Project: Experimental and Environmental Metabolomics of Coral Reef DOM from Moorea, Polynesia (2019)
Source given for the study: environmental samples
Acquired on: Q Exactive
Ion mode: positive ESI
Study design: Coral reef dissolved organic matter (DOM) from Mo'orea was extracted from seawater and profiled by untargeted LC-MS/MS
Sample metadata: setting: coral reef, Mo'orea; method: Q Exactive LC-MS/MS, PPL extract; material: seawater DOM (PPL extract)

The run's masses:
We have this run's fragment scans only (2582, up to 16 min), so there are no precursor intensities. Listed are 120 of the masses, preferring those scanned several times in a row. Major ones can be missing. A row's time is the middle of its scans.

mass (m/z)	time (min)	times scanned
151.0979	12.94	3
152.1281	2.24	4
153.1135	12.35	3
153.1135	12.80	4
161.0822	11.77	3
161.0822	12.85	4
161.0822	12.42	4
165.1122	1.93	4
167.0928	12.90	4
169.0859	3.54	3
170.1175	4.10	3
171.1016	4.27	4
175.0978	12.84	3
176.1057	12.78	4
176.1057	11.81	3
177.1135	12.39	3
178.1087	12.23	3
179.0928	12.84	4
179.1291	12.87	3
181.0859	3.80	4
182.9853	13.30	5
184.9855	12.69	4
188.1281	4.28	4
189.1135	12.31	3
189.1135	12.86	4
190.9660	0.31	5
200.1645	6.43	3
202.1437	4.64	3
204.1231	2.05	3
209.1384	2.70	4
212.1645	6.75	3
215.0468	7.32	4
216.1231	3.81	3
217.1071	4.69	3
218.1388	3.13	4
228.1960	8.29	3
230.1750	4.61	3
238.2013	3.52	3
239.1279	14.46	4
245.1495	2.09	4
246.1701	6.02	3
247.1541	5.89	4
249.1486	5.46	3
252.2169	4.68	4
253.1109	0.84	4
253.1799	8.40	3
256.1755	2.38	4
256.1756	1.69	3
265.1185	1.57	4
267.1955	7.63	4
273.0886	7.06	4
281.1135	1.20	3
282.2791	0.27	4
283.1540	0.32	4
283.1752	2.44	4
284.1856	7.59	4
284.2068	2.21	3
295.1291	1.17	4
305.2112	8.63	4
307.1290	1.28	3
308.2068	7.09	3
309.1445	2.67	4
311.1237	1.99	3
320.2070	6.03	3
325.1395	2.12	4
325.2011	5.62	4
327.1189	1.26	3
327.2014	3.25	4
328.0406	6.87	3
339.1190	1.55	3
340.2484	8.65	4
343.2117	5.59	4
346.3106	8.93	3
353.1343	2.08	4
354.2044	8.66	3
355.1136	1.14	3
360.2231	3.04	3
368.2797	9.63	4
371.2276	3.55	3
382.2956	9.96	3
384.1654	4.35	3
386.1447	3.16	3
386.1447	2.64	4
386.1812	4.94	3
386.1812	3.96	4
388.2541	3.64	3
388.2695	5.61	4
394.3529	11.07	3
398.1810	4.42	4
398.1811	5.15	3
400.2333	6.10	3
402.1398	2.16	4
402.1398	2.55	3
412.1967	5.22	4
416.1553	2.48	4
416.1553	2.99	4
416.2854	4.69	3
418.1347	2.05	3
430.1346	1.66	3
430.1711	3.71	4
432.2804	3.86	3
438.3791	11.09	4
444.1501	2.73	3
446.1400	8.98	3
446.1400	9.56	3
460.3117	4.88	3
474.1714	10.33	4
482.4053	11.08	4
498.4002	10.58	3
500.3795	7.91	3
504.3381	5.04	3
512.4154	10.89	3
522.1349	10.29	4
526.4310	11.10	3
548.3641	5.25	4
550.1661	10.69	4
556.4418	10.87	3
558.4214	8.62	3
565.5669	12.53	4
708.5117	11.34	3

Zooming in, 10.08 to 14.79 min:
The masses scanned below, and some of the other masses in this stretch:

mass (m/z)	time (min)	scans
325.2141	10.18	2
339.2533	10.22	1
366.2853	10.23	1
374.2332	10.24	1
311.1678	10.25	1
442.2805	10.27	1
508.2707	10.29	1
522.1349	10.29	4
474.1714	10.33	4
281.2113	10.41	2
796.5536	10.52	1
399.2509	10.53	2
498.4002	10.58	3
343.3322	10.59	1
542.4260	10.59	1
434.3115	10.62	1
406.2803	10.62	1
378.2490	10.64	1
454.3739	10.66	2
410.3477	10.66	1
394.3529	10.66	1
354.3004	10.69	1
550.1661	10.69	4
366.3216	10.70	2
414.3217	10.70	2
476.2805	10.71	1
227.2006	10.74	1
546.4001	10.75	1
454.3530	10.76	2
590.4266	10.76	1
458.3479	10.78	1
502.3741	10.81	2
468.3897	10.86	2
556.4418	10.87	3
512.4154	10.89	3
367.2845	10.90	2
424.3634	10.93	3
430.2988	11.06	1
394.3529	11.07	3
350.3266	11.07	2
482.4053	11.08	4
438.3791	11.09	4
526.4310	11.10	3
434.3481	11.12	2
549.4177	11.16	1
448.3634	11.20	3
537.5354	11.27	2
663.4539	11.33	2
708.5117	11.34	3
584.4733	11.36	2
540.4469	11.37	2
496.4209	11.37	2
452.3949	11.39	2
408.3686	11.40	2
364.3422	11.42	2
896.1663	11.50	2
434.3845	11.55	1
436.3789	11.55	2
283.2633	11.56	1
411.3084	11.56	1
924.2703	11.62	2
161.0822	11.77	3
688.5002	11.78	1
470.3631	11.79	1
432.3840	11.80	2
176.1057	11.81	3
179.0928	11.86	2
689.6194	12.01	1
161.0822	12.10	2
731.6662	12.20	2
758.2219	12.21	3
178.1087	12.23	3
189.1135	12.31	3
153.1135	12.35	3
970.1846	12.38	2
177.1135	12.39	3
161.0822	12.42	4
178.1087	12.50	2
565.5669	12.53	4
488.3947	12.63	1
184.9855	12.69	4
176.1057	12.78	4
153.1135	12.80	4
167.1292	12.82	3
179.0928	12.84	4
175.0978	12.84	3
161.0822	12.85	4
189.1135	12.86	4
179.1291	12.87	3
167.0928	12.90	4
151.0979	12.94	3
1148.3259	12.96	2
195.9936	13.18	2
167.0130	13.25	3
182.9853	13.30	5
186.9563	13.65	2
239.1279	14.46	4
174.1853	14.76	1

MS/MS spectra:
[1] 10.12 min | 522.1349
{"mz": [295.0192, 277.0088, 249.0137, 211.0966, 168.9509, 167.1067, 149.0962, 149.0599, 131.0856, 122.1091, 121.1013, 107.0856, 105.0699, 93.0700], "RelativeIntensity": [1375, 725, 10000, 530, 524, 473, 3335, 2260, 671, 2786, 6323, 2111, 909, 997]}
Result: By mass alone: 149.0962 C10H13O+, 131.0856 C10H11+, 121.1013 C9H13+, 107.0856 C8H11+, 105.0699 C8H9+, 93.0700 C7H9+. Tentative formulas, best first: C18H30NNaO13P+, score 0.22.

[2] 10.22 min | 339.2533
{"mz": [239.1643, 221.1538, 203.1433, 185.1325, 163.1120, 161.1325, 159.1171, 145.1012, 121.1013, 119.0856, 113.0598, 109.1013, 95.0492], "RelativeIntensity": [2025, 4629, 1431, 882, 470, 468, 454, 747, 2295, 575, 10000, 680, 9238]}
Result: Ion C20H35O4+, likely [M+H]+ of C20H34O4; structure open. (p = 0.88).
Assigned peaks: 239.1643: C14H23O3+ (loss of C6H12O); 221.1538: C14H21O2+ (loss of C6H14O2); 185.1325: C14H17+; 163.1120: C11H15O+ (loss of C9H20O3); 161.1325: C12H17+ (loss of C8H18O4); 159.1171: C12H15+; 145.1012: C11H13+; 121.1013: C9H13+; 119.0856: C9H11+; 113.0598: C6H9O2+; 109.1013: C8H13+; 95.0492: C6H7O+

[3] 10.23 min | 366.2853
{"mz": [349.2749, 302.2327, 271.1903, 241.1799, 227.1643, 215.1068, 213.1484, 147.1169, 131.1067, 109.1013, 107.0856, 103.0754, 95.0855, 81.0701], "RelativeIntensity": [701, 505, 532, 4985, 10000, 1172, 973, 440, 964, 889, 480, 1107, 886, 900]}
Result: Ion formula probably C18H40NO6+. A better scan would help confirm this. Some main peaks are unassigned, so the spectrum may be mixed.

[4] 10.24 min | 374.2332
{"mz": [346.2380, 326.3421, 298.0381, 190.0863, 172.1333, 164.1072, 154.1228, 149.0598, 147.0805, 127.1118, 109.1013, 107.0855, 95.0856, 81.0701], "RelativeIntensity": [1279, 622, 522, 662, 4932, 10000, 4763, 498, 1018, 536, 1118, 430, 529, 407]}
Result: Neutral losses: CO to 346.2380. Tentative formulas, best first: C22H32NO4+, score 0.60. If C22H32NO4+: fragments: 346.2380 C21H32NO3+, 190.0863 C11H12NO2+, 172.1333 C9H18NO2+, 164.1072 C10H14NO+, 154.1228 C9H16NO+, 149.0598 C9H9O2+, 147.0805 C10H11O+, 127.1118 C8H15O+, 109.1013 C8H13+, 107.0855 C8H11+, 95.0856 C7H11+, 81.0701 C6H9+.

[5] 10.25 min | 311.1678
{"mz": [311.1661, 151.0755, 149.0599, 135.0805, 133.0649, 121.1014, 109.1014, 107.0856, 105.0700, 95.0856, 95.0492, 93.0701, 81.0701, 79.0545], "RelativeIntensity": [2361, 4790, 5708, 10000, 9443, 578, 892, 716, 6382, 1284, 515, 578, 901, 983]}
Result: Tentative formulas, best first: C17H27O3S+, score 0.87. If C17H27O3S+: peaks explained: 151.0755 C9H11O2+, 149.0599 C9H9O2+, 135.0805 C9H11O+, 133.0649 C9H9O+, 121.1014 C9H13+, 109.1014 C8H13+, 107.0856 C8H11+, 105.0700 C8H9+, 95.0856 C7H11+, 95.0492 C6H7O+, 93.0701 C7H9+, 81.0701 C6H9+, 79.0545 C6H7+.

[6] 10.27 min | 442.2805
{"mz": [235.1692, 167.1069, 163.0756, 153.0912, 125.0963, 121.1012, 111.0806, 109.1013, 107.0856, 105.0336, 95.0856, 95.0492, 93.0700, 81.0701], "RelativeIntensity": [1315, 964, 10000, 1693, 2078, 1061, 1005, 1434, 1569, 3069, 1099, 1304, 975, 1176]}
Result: Ion formula probably C23H40NO7+. (p = 0.64).
Assigned peaks: 235.1692: C15H23O2+; 167.1069: C10H15O2+; 163.0756: C10H11O2+; 153.0912: C9H13O2+; 125.0963: C8H13O+; 121.1012: C9H13+; 111.0806: C7H11O+; 109.1013: C8H13+; 107.0856: C8H11+; 105.0336: C7H5O+; 95.0856: C7H11+; 95.0492: C6H7O+; 93.0700: C7H9+; 81.0701: C6H9+

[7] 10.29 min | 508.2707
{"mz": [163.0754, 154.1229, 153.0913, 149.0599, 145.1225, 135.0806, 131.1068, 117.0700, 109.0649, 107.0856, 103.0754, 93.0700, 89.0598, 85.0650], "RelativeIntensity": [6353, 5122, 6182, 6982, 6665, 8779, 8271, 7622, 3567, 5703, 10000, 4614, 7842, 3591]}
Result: By mass alone: 154.1229 C9H16NO+, 153.0913 C9H13O2+, 145.1225 C8H17O2+, 135.0806 C9H11O+, 131.1068 C7H15O2+, 117.0700 C9H9+, 109.0649 C7H9O+, 107.0856 C8H11+, 103.0754 C5H11O2+, 93.0700 C7H9+, 89.0598 C4H9O2+, 85.0650 C5H9O+. Tentative formulas, best first: C30H38NO6+, score 0.16.

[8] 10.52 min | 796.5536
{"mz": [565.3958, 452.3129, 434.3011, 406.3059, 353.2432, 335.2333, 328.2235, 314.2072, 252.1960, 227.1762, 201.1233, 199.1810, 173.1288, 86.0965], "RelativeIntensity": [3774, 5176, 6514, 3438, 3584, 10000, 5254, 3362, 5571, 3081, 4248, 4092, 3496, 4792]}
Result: By mass alone: 173.1288 C8H17N2O2+, 86.0965 C5H12N+.

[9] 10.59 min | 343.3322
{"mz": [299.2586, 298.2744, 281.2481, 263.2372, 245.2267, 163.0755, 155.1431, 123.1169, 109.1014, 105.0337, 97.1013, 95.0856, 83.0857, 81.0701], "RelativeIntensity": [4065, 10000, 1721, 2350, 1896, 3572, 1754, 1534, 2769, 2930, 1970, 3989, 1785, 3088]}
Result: Neutral losses: C2H7N to 298.2744. By mass alone: 155.1431 C10H19O+, 123.1169 C9H15+, 109.1014 C8H13+, 97.1013 C7H13+, 95.0856 C7H11+, 83.0857 C6H11+, 81.0701 C6H9+.

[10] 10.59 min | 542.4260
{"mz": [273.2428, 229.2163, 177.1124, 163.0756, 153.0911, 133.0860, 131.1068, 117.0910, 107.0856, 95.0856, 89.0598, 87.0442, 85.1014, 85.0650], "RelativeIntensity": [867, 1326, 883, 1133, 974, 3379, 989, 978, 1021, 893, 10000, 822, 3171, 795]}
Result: Ion C27H60NO9+, likely [M+NH4]+ of C27H56O9; structure open. (p = 0.92). Likely class: Organooxygen compounds. A better scan would help confirm this.
Structure candidates for C27H56O9 [M+NH4]+, most likely first: CCCCCCCCCCCOCCOCCOCCOCCOCCOCCOCCOCCO, p=0.16; CCCCCCCCCC(C)OCCOCCOCCOCCOCCOCCOCCOCCO (in silico), p=0.09; CCCCCCCCC(CC)OCCOCCOCCOCCOCCOCCOCCOCCO (in silico), p=0.04; other, p=0.71
Assigned peaks: 273.2428: C16H33O3+; 229.2163: C14H29O2+; 177.1124: C8H17O4+; 163.0756: C10H11O2+; 153.0911: C9H13O2+; 133.0860: C6H13O3+; 131.1068: C7H15O2+; 117.0910: C6H13O2+; 107.0856: C8H11+; 95.0856: C7H11+; 89.0598: C4H9O2+; 87.0442: C4H7O2+; 85.1014: C6H13+; 85.0650: C5H9O+

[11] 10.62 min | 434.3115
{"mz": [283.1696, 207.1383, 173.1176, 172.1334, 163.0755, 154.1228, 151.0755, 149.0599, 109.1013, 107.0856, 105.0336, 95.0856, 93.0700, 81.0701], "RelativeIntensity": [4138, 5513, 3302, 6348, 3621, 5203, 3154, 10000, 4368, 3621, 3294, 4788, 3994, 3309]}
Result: The ion is C22H44NO7+. A better scan would help confirm this. (p = 0.91).
Assigned peaks: 207.1383: C13H19O2+; 173.1176: C9H17O3+; 172.1334: C9H18NO2+; 163.0755: C10H11O2+; 154.1228: C9H16NO+; 151.0755: C9H11O2+; 149.0599: C9H9O2+; 109.1013: C8H13+; 107.0856: C8H11+; 105.0336: C7H5O+; 95.0856: C7H11+; 93.0700: C7H9+; 81.0701: C6H9+

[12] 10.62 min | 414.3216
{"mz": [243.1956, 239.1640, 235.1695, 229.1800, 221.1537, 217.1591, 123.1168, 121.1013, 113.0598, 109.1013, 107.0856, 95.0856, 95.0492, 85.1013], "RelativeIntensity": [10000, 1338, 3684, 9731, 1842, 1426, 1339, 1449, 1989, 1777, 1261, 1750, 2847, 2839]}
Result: Ion formula probably C23H44NO5+. (p = 0.51).
Assigned peaks: 243.1956: C14H27O3+ (loss of C9H17NO2); 239.1640: C14H23O3+ (loss of C9H21NO2); 229.1800: C13H25O3+ (loss of C10H19NO2); 221.1537: C14H21O2+; 217.1591: C15H21O+; 123.1168: C9H15+; 121.1013: C9H13+; 113.0598: C6H9O2+; 109.1013: C8H13+; 107.0856: C8H11+; 95.0856: C7H11+; 95.0492: C6H7O+; 85.1013: C6H13+

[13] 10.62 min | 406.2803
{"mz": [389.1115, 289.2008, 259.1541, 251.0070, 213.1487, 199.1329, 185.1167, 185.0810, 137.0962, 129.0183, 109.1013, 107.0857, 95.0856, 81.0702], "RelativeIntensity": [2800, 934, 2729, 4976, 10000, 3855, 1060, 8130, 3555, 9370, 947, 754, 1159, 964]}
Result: Tentatively CCCCCCOC(=O)C(O)(CC(=O)OCCCC)CC(=O)OCCCC or a related isomer (C20H36O7, [M+NH4]+). (p = 0.53). Likely class: Carboxylic acids and derivatives.
Structure candidates for C20H36O7 [M+NH4]+, most likely first: CCCCCCOC(=O)C(O)(CC(=O)OCCCC)CC(=O)OCCCC, p=0.25; CCCCCCOC(=O)CC(O)(CC(=O)OCCCC)C(=O)OCCCC (in silico), p=0.10; other, p=0.65
Assigned peaks: 289.2008: C15H29O5+ (loss of C5H11NO2); 259.1541: C13H23O5+ (loss of C7H17NO2); 213.1487: C12H21O3+ (loss of C8H19NO4); 199.1329: C11H19O3+; 185.1167: C10H17O3+; 185.0810: C9H13O4+; 137.0962: C9H13O+; 129.0183: C5H5O4+; 109.1013: C8H13+; 107.0857: C8H11+; 95.0856: C7H11+; 81.0702: C6H9+

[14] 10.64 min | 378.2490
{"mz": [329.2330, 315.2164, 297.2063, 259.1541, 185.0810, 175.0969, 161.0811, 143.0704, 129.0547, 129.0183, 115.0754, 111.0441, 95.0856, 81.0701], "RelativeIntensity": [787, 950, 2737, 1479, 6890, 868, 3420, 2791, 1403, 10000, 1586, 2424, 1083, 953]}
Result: Tentatively Tributyl citrate, CCCCOC(=O)CC(O)(CC(=O)OCCCC)C(=O)OCCCC (C18H32O7, [M+NH4]+). (p = 0.59). Likely class: Carboxylic acids and derivatives.
Structure candidates for C18H32O7 [M+NH4]+, most likely first: Tributyl citrate, CCCCOC(=O)CC(O)(CC(=O)OCCCC)C(=O)OCCCC, p=0.59; tris(2-methylpropyl) 2-hydroxypropane-1,2,3-tricarboxylate, CC(C)COC(=O)CC(O)(CC(=O)OCC(C)C)C(=O)OCC(C)C, p=0.10; CCCCOC(=O)CC(O)(CC(=O)OCC(C)C)C(=O)OCC(C)C, p=0.04; other, p=0.27
Assigned peaks: 315.2164: C17H31O5+ (loss of CH5NO2); 297.2063: C17H29O4+; 259.1541: C13H23O5+ (loss of C5H13NO2); 185.0810: C9H13O4+; 175.0969: C8H15O4+; 161.0811: C7H13O4+; 143.0704: C7H11O3+; 129.0547: C6H9O3+; 129.0183: C5H5O4+; 115.0754: C6H11O2+; 111.0441: C6H7O2+; 95.0856: C7H11+; 81.0701: C6H9+

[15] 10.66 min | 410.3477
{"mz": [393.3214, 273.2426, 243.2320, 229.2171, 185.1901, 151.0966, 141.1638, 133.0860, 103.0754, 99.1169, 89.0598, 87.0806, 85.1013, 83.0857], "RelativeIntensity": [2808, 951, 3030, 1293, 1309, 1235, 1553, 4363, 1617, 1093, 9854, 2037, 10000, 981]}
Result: Tentatively 2-[2-[2-[2-(2-undecoxyethoxy)ethoxy]ethoxy]ethoxy]ethanol, CCCCCCCCCCCOCCOCCOCCOCCOCCO or a related isomer (C21H44O6, [M+NH4]+). (p = 0.50). Likely class: Organooxygen compounds.
Assigned peaks: 393.3214: C21H45O6+ (loss of NH3); 185.1901: C12H25O+; 151.0966: C6H15O4+; 141.1638: C10H21+; 103.0754: C5H11O2+; 99.1169: C7H15+; 87.0806: C5H11O+; 85.1013: C6H13+; 83.0857: C6H11+

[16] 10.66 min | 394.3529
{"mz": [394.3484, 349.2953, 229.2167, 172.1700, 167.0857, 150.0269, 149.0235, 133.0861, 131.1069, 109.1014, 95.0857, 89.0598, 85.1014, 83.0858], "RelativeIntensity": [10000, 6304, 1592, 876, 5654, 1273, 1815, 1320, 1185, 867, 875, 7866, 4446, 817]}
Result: Neutral losses: C2H7N to 349.2953. By mass alone: 172.1700 C10H22NO+, 133.0861 C6H13O3+, 131.1069 C7H15O2+, 109.1014 C8H13+, 95.0857 C7H11+, 89.0598 C4H9O2+, 85.1014 C6H13+, 83.0858 C6H11+.

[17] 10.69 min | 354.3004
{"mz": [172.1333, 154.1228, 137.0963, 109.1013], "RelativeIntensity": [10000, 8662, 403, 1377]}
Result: Tentatively 2-[1-[(dodecanoylamino)methyl]cyclohexyl]acetic acid, CCCCCCCCCCCC(=O)NCC1(CC(=O)O)CCCCC1 or a related isomer (C21H39NO3, [M+H]+). (p = 0.50).
Assigned peaks: 172.1333: C9H18NO2+ (loss of C12H22O); 154.1228: C9H16NO+; 137.0963: C9H13O+; 109.1013: C8H13+

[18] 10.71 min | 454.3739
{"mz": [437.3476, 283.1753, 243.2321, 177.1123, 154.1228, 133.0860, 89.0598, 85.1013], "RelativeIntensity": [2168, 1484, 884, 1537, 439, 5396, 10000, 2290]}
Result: Tentatively CCCCCCCCCCCOCCOCCOCCOCCOCCOCCO or a related isomer (C23H48O7, [M+NH4]+). (p = 0.66).
Assigned peaks: 437.3476: C23H49O7+ (loss of NH3); 283.1753: C12H27O7+ (loss of C11H25N); 243.2321: C15H31O2+; 177.1123: C8H17O4+; 154.1228: C9H16NO+; 133.0860: C6H13O3+; 89.0598: C4H9O2+; 85.1013: C6H13+

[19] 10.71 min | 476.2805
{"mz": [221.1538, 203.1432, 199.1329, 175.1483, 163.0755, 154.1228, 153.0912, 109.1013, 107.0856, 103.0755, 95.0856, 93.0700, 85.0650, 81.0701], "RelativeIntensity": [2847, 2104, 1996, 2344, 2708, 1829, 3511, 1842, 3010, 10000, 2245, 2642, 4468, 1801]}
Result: By mass alone: 154.1228 C9H16NO+, 153.0912 C9H13O2+, 109.1013 C8H13+, 107.0856 C8H11+, 103.0755 C5H11O2+, 95.0856 C7H11+, 93.0700 C7H9+, 85.0650 C5H9O+, 81.0701 C6H9+. Tentative formulas, best first: C30H38NO4+, score 0.37.

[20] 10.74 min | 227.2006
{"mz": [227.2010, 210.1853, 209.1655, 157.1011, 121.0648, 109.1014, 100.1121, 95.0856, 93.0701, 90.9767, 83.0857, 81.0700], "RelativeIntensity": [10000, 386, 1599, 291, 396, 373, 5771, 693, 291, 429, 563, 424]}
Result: The ion is C14H27O2+. May be an in-source fragment.

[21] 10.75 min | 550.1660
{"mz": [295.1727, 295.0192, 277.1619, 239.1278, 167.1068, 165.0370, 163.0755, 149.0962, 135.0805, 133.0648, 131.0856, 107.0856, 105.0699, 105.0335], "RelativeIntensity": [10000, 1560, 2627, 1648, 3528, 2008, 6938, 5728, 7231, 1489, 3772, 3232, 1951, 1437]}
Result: By mass alone: 167.1068 C10H15O2+, 149.0962 C10H13O+, 135.0805 C9H11O+, 131.0856 C10H11+, 107.0856 C8H11+, 105.0699 C8H9+.

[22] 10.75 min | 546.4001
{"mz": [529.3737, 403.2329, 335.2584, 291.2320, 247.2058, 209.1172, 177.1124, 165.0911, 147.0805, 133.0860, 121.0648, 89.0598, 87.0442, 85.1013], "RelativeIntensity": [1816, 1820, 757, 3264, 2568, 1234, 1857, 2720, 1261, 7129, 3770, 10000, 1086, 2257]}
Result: Tentatively CCCCCCCCCc1ccc(OCCOCCOCCOCCOCCOCCOCCO)cc1 or a related isomer (C29H52O8, [M+NH4]+). (p = 0.52). Likely class: Benzene and substituted derivatives.
Structure candidates for C29H52O8 [M+NH4]+, most likely first: CCCCCCCCCc1ccc(OCCOCCOCCOCCOCCOCCOCCO)cc1, p=0.22; CCCCCCC(C)(C)c1ccc(OCCOCCOCCOCCOCCOCCOCCO)cc1, p=0.18; other, p=0.60
Assigned peaks: 529.3737: C29H53O8+ (loss of NH3); 403.2329: C20H35O8+ (loss of C9H21N); 291.2320: C19H31O2+; 247.2058: C17H27O+; 209.1172: C12H17O3+; 165.0911: C10H13O2+; 147.0805: C10H11O+; 121.0648: C8H9O+; 87.0442: C4H7O2+; 85.1013: C6H13+

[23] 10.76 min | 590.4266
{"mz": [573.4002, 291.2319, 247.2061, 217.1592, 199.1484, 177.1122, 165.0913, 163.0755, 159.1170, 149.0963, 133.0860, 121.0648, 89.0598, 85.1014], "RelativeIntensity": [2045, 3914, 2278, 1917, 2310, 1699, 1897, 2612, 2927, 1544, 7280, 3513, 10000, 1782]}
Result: Tentatively CCCCCCCCCc1ccc(OCCOCCOCCOCCOCCOCCOCCOCCO)cc1 or a related isomer (C31H56O9, [M+NH4]+). (p = 0.51).
Structure candidates for C31H56O9 [M+NH4]+, most likely first: CCCCCCCCCc1ccc(OCCOCCOCCOCCOCCOCCOCCOCCO)cc1, p=0.24; CCCCCCC(C)(C)c1ccc(OCCOCCOCCOCCOCCOCCOCCOCCO)cc1, p=0.08; CCCCCCCCCc1ccccc1OCCOCCOCCOCCOCCOCCOCCOCCO, p=0.08; other, p=0.60
Assigned peaks: 573.4002: C31H57O9+ (loss of NH3); 291.2319: C19H31O2+; 247.2061: C17H27O+; 217.1592: C15H21O+; 199.1484: C15H19+; 165.0913: C10H13O2+; 163.0755: C10H11O2+; 159.1170: C12H15+; 149.0963: C10H13O+; 121.0648: C8H9O+; 85.1014: C6H13+

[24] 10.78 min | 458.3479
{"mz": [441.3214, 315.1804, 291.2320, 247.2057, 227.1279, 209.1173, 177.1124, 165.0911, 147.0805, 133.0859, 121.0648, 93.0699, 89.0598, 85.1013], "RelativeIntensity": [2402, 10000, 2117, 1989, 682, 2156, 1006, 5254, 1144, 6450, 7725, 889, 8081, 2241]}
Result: Ion C25H48NO6+, likely [M+NH4]+ of C25H44O6; structure open. (p = 1.00). Likely class: Benzene and substituted derivatives.
Structure candidates for C25H44O6 [M+NH4]+, most likely first: CCCCCCC(C)(C)c1ccc(OCCOCCOCCOCCOCCO)cc1, p=0.28; CCCCCCCCCc1ccc(OCCOCCOCCOCCOCCO)cc1, p=0.14; other, p=0.58
Assigned peaks: 441.3214: C25H45O6+ (loss of NH3); 315.1804: C16H27O6+ (loss of C9H21N); 247.2057: C17H27O+; 227.1279: C12H19O4+; 209.1173: C12H17O3+; 165.0911: C10H13O2+; 147.0805: C10H11O+; 121.0648: C8H9O+; 93.0699: C7H9+; 85.1013: C6H13+

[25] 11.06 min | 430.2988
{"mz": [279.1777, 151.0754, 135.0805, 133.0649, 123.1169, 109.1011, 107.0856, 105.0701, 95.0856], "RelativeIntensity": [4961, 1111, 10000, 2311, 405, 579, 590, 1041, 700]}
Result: Tentative formulas, best first: C23H44NO4S+, score 0.59. The first would be C23H43NO4S as [M+H]+. If C23H44NO4S+: fragments: 151.0754 C9H11O2+, 135.0805 C9H11O+, 133.0649 C9H9O+, 123.1169 C9H15+, 109.1011 C8H13+, 107.0856 C8H11+, 105.0701 C8H9+, 95.0856 C7H11+.

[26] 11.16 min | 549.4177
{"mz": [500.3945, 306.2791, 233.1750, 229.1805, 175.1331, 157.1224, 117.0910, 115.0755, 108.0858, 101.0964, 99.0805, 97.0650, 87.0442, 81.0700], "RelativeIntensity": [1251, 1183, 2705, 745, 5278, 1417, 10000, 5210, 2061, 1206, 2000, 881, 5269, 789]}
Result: By mass alone: 157.1224 C9H17O2+, 117.0910 C6H13O2+, 115.0755 C6H11O2+, 101.0964 C6H13O+, 99.0805 C6H11O+, 97.0650 C6H9O+, 87.0442 C4H7O2+, 81.0700 C6H9+. Tentative formulas, best first: C30H61O6S+, score 0.16.

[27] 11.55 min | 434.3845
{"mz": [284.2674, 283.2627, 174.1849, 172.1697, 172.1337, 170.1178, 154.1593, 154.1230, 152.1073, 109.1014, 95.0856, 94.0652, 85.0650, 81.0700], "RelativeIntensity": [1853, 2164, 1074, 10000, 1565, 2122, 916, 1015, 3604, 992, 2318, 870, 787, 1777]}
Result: Ion formula probably C24H52NO5+. This ion alone may not settle the call. (p = 0.59).
Assigned peaks: 174.1849: C10H24NO+; 172.1697: C10H22NO+; 172.1337: C9H18NO2+; 170.1178: C9H16NO2+; 154.1593: C10H20N+; 154.1230: C9H16NO+; 152.1073: C9H14NO+; 109.1014: C8H13+; 95.0856: C7H11+; 94.0652: C6H8N+; 85.0650: C5H9O+; 81.0700: C6H9+

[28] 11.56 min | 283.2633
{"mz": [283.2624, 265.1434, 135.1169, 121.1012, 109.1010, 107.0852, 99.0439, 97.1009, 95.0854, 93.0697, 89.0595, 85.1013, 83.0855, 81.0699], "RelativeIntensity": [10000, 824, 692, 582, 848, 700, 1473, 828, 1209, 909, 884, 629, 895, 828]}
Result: The ion is C18H35O2+. (p = 1.00).
Assigned peaks: 283.2624: C18H35O2+ precursor; 135.1169: C10H15+; 121.1012: C9H13+; 109.1010: C8H13+ (loss of C10H22O2); 107.0852: C8H11+; 99.0439: C5H7O2+ (loss of C13H28); 97.1009: C7H13+ (loss of C11H22O2); 95.0854: C7H11+ (loss of C11H24O2); 93.0697: C7H9+; 85.1013: C6H13+ (loss of C12H22O2); 83.0855: C6H11+; 81.0699: C6H9+

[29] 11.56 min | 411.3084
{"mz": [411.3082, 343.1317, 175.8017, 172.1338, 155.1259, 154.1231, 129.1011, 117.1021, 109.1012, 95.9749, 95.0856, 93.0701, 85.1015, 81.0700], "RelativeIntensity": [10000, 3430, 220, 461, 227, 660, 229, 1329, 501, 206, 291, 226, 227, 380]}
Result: By mass alone: 172.1338 C9H18NO2+, 154.1231 C9H16NO+, 117.1021 C5H13N2O+, 109.1012 C8H13+, 95.0856 C7H11+, 93.0701 C7H9+, 85.1015 C6H13+, 81.0700 C6H9+.

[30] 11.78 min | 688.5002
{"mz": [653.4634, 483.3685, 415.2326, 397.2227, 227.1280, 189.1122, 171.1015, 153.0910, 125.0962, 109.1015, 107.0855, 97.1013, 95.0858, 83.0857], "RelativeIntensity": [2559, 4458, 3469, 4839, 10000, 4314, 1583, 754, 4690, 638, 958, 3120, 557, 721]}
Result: Ion formula probably C37H70NO10+.
Assigned peaks: 653.4634: C37H65O9+ (loss of H2O + NH3); 483.3685: C28H51O6+; 415.2326: C21H35O8+; 227.1280: C12H19O4+; 189.1122: C9H17O4+; 171.1015: C9H15O3+; 153.0910: C9H13O2+; 125.0962: C8H13O+; 109.1015: C8H13+; 107.0855: C8H11+; 97.1013: C7H13+; 95.0858: C7H11+; 83.0857: C6H11+

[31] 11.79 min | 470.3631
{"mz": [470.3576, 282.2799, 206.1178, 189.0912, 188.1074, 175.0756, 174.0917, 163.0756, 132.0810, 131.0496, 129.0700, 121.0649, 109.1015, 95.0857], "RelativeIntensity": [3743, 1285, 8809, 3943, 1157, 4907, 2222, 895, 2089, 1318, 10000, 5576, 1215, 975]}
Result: Ion formula probably C30H48NO3+. (p = 0.88).
Assigned peaks: 470.3576: C30H48NO3+ precursor; 282.2799: C18H36NO+ (loss of C12H12O2); 206.1178: C12H16NO2+; 189.0912: C12H13O2+; 188.1074: C12H14NO+; 175.0756: C11H11O2+; 174.0917: C11H12NO+; 163.0756: C10H11O2+; 132.0810: C9H10N+; 131.0496: C9H7O+; 129.0700: C10H9+; 121.0649: C8H9O+; 109.1015: C8H13+; 95.0857: C7H11+

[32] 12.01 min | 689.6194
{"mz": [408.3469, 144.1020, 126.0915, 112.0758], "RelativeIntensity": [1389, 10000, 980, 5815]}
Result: Precursor ion composition C43H81N2O4+; no structure assigned.
Assigned peaks: 408.3469: C25H46NO3+; 144.1020: C7H14NO2+; 126.0915: C7H12NO+; 112.0758: C6H10NO+

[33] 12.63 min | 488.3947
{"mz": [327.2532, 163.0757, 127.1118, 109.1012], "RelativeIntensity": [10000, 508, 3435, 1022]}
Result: Ion formula probably C27H54NO6+.
Assigned peaks: 327.2532: C19H35O4+ (loss of C8H19NO2); 163.0757: C10H11O2+; 127.1118: C8H15O+; 109.1012: C8H13+

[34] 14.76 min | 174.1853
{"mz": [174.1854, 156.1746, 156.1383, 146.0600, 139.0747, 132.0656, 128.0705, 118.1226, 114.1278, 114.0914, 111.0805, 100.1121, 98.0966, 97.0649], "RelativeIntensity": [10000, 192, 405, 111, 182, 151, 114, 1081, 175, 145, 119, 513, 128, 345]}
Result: Ion C10H24NO+, likely [M+H]+ of C10H23NO; structure open. (p = 0.94).
Assigned peaks: 174.1854: C10H24NO+ precursor; 156.1746: C10H22N+ (loss of H2O); 118.1226: C6H16NO+ (loss of C4H8); 114.1278: C7H16N+ (loss of C3H8O); 100.1121: C6H14N+ (loss of C4H10O)

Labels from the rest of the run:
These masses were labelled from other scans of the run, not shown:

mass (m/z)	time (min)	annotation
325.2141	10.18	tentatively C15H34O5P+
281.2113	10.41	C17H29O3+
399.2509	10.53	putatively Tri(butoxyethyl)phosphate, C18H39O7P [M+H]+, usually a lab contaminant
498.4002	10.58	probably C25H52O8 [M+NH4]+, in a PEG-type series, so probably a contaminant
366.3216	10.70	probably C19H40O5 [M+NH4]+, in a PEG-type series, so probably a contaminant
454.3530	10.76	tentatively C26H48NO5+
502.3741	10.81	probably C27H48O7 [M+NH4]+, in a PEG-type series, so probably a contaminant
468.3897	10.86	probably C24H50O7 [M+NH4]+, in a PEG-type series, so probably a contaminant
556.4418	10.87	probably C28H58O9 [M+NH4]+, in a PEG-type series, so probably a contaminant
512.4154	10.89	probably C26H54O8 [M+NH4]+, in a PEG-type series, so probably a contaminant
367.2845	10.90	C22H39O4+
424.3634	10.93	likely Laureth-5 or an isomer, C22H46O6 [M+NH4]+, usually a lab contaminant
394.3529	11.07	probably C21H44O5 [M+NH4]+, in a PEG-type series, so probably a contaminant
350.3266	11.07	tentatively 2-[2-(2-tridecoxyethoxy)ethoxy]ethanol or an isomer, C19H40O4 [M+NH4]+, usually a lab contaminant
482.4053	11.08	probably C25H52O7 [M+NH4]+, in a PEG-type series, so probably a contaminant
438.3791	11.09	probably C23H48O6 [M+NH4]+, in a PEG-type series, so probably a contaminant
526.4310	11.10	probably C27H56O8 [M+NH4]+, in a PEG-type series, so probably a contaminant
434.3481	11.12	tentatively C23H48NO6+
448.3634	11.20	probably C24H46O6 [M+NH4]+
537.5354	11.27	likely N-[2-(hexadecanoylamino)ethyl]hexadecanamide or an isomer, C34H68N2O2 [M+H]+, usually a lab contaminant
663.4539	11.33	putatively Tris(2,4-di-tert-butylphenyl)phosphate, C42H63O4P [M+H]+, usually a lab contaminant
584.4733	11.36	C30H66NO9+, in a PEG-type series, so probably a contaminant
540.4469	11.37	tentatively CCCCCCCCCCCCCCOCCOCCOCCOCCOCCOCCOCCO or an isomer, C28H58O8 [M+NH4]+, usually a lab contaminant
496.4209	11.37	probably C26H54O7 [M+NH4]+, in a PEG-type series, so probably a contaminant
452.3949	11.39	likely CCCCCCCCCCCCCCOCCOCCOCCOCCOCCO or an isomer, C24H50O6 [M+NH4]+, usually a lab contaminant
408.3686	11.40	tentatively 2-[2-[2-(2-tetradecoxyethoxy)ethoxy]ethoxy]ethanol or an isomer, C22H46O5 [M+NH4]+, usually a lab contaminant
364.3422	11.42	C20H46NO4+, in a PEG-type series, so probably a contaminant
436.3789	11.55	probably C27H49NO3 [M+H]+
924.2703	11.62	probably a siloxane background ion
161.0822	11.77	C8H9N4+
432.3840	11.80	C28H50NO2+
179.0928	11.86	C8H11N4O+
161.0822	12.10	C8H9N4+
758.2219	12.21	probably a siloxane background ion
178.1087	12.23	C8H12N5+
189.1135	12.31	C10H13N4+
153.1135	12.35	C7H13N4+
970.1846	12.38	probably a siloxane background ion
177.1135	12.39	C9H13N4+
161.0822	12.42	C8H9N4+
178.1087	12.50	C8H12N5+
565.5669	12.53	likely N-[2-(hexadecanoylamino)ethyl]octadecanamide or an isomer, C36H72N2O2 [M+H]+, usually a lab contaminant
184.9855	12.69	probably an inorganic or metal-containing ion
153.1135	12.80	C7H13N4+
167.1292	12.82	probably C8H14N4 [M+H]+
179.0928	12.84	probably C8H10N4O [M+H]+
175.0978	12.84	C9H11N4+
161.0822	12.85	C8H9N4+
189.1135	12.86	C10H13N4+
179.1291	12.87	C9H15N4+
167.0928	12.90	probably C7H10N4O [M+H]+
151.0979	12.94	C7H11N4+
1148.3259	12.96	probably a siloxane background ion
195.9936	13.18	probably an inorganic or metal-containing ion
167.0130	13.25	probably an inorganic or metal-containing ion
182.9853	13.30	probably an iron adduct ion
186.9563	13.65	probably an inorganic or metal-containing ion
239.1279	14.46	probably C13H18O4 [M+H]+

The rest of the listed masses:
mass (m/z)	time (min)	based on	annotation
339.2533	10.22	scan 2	probably C20H34O4 [M+H]+
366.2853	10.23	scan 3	tentatively C18H40NO6+ (the spectrum may be mixed)
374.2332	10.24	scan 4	unknown
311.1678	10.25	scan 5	unknown
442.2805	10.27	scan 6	tentatively C23H40NO7+
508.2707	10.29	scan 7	unknown
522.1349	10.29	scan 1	unknown
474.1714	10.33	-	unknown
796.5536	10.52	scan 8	unknown
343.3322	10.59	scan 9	unknown
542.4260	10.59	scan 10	probably C27H56O9 [M+NH4]+, in a PEG-type series, so probably a contaminant
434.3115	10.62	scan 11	probably C22H44NO7+
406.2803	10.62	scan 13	tentatively CCCCCCOC(=O)C(O)(CC(=O)OCCCC)CC(=O)OCCCC or an isomer, C20H36O7 [M+NH4]+, usually a lab contaminant
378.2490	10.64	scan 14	tentatively Tributyl citrate, C18H32O7 [M+NH4]+, usually a lab contaminant
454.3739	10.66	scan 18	tentatively CCCCCCCCCCCOCCOCCOCCOCCOCCOCCO or an isomer, C23H48O7 [M+NH4]+, usually a lab contaminant
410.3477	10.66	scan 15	tentatively 2-[2-[2-[2-(2-undecoxyethoxy)ethoxy]ethoxy]ethoxy]ethanol or an isomer, C21H44O6 [M+NH4]+, usually a lab contaminant
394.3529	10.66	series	likely an ethoxylated polymer, one of a series 44.026 Da apart in neutral mass
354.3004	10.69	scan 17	tentatively 2-[1-[(dodecanoylamino)methyl]cyclohexyl]acetic acid or an isomer, C21H39NO3 [M+H]+
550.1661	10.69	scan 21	unknown
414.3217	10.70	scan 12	tentatively C23H44NO5+, in a PEG-type series, so probably a contaminant
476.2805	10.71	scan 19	unknown
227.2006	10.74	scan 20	probably C14H27O2+
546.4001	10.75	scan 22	tentatively CCCCCCCCCc1ccc(OCCOCCOCCOCCOCCOCCOCCO)cc1 or an isomer, C29H52O8 [M+NH4]+, usually a lab contaminant
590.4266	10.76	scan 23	tentatively CCCCCCCCCc1ccc(OCCOCCOCCOCCOCCOCCOCCOCCO)cc1 or an isomer, C31H56O9 [M+NH4]+, usually a lab contaminant
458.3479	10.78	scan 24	probably C25H44O6 [M+NH4]+, in a PEG-type series, so probably a contaminant
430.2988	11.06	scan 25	unknown
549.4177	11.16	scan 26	unknown
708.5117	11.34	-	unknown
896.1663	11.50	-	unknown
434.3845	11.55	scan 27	tentatively C24H52NO5+
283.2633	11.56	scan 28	C18H35O2+
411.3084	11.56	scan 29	unknown
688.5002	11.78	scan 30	tentatively C37H70NO10+
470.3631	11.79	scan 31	tentatively C30H48NO3+
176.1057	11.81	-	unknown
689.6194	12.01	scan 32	C43H81N2O4+
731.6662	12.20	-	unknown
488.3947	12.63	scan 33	tentatively C27H54NO6+
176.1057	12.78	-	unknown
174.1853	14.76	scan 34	probably C10H23NO [M+H]+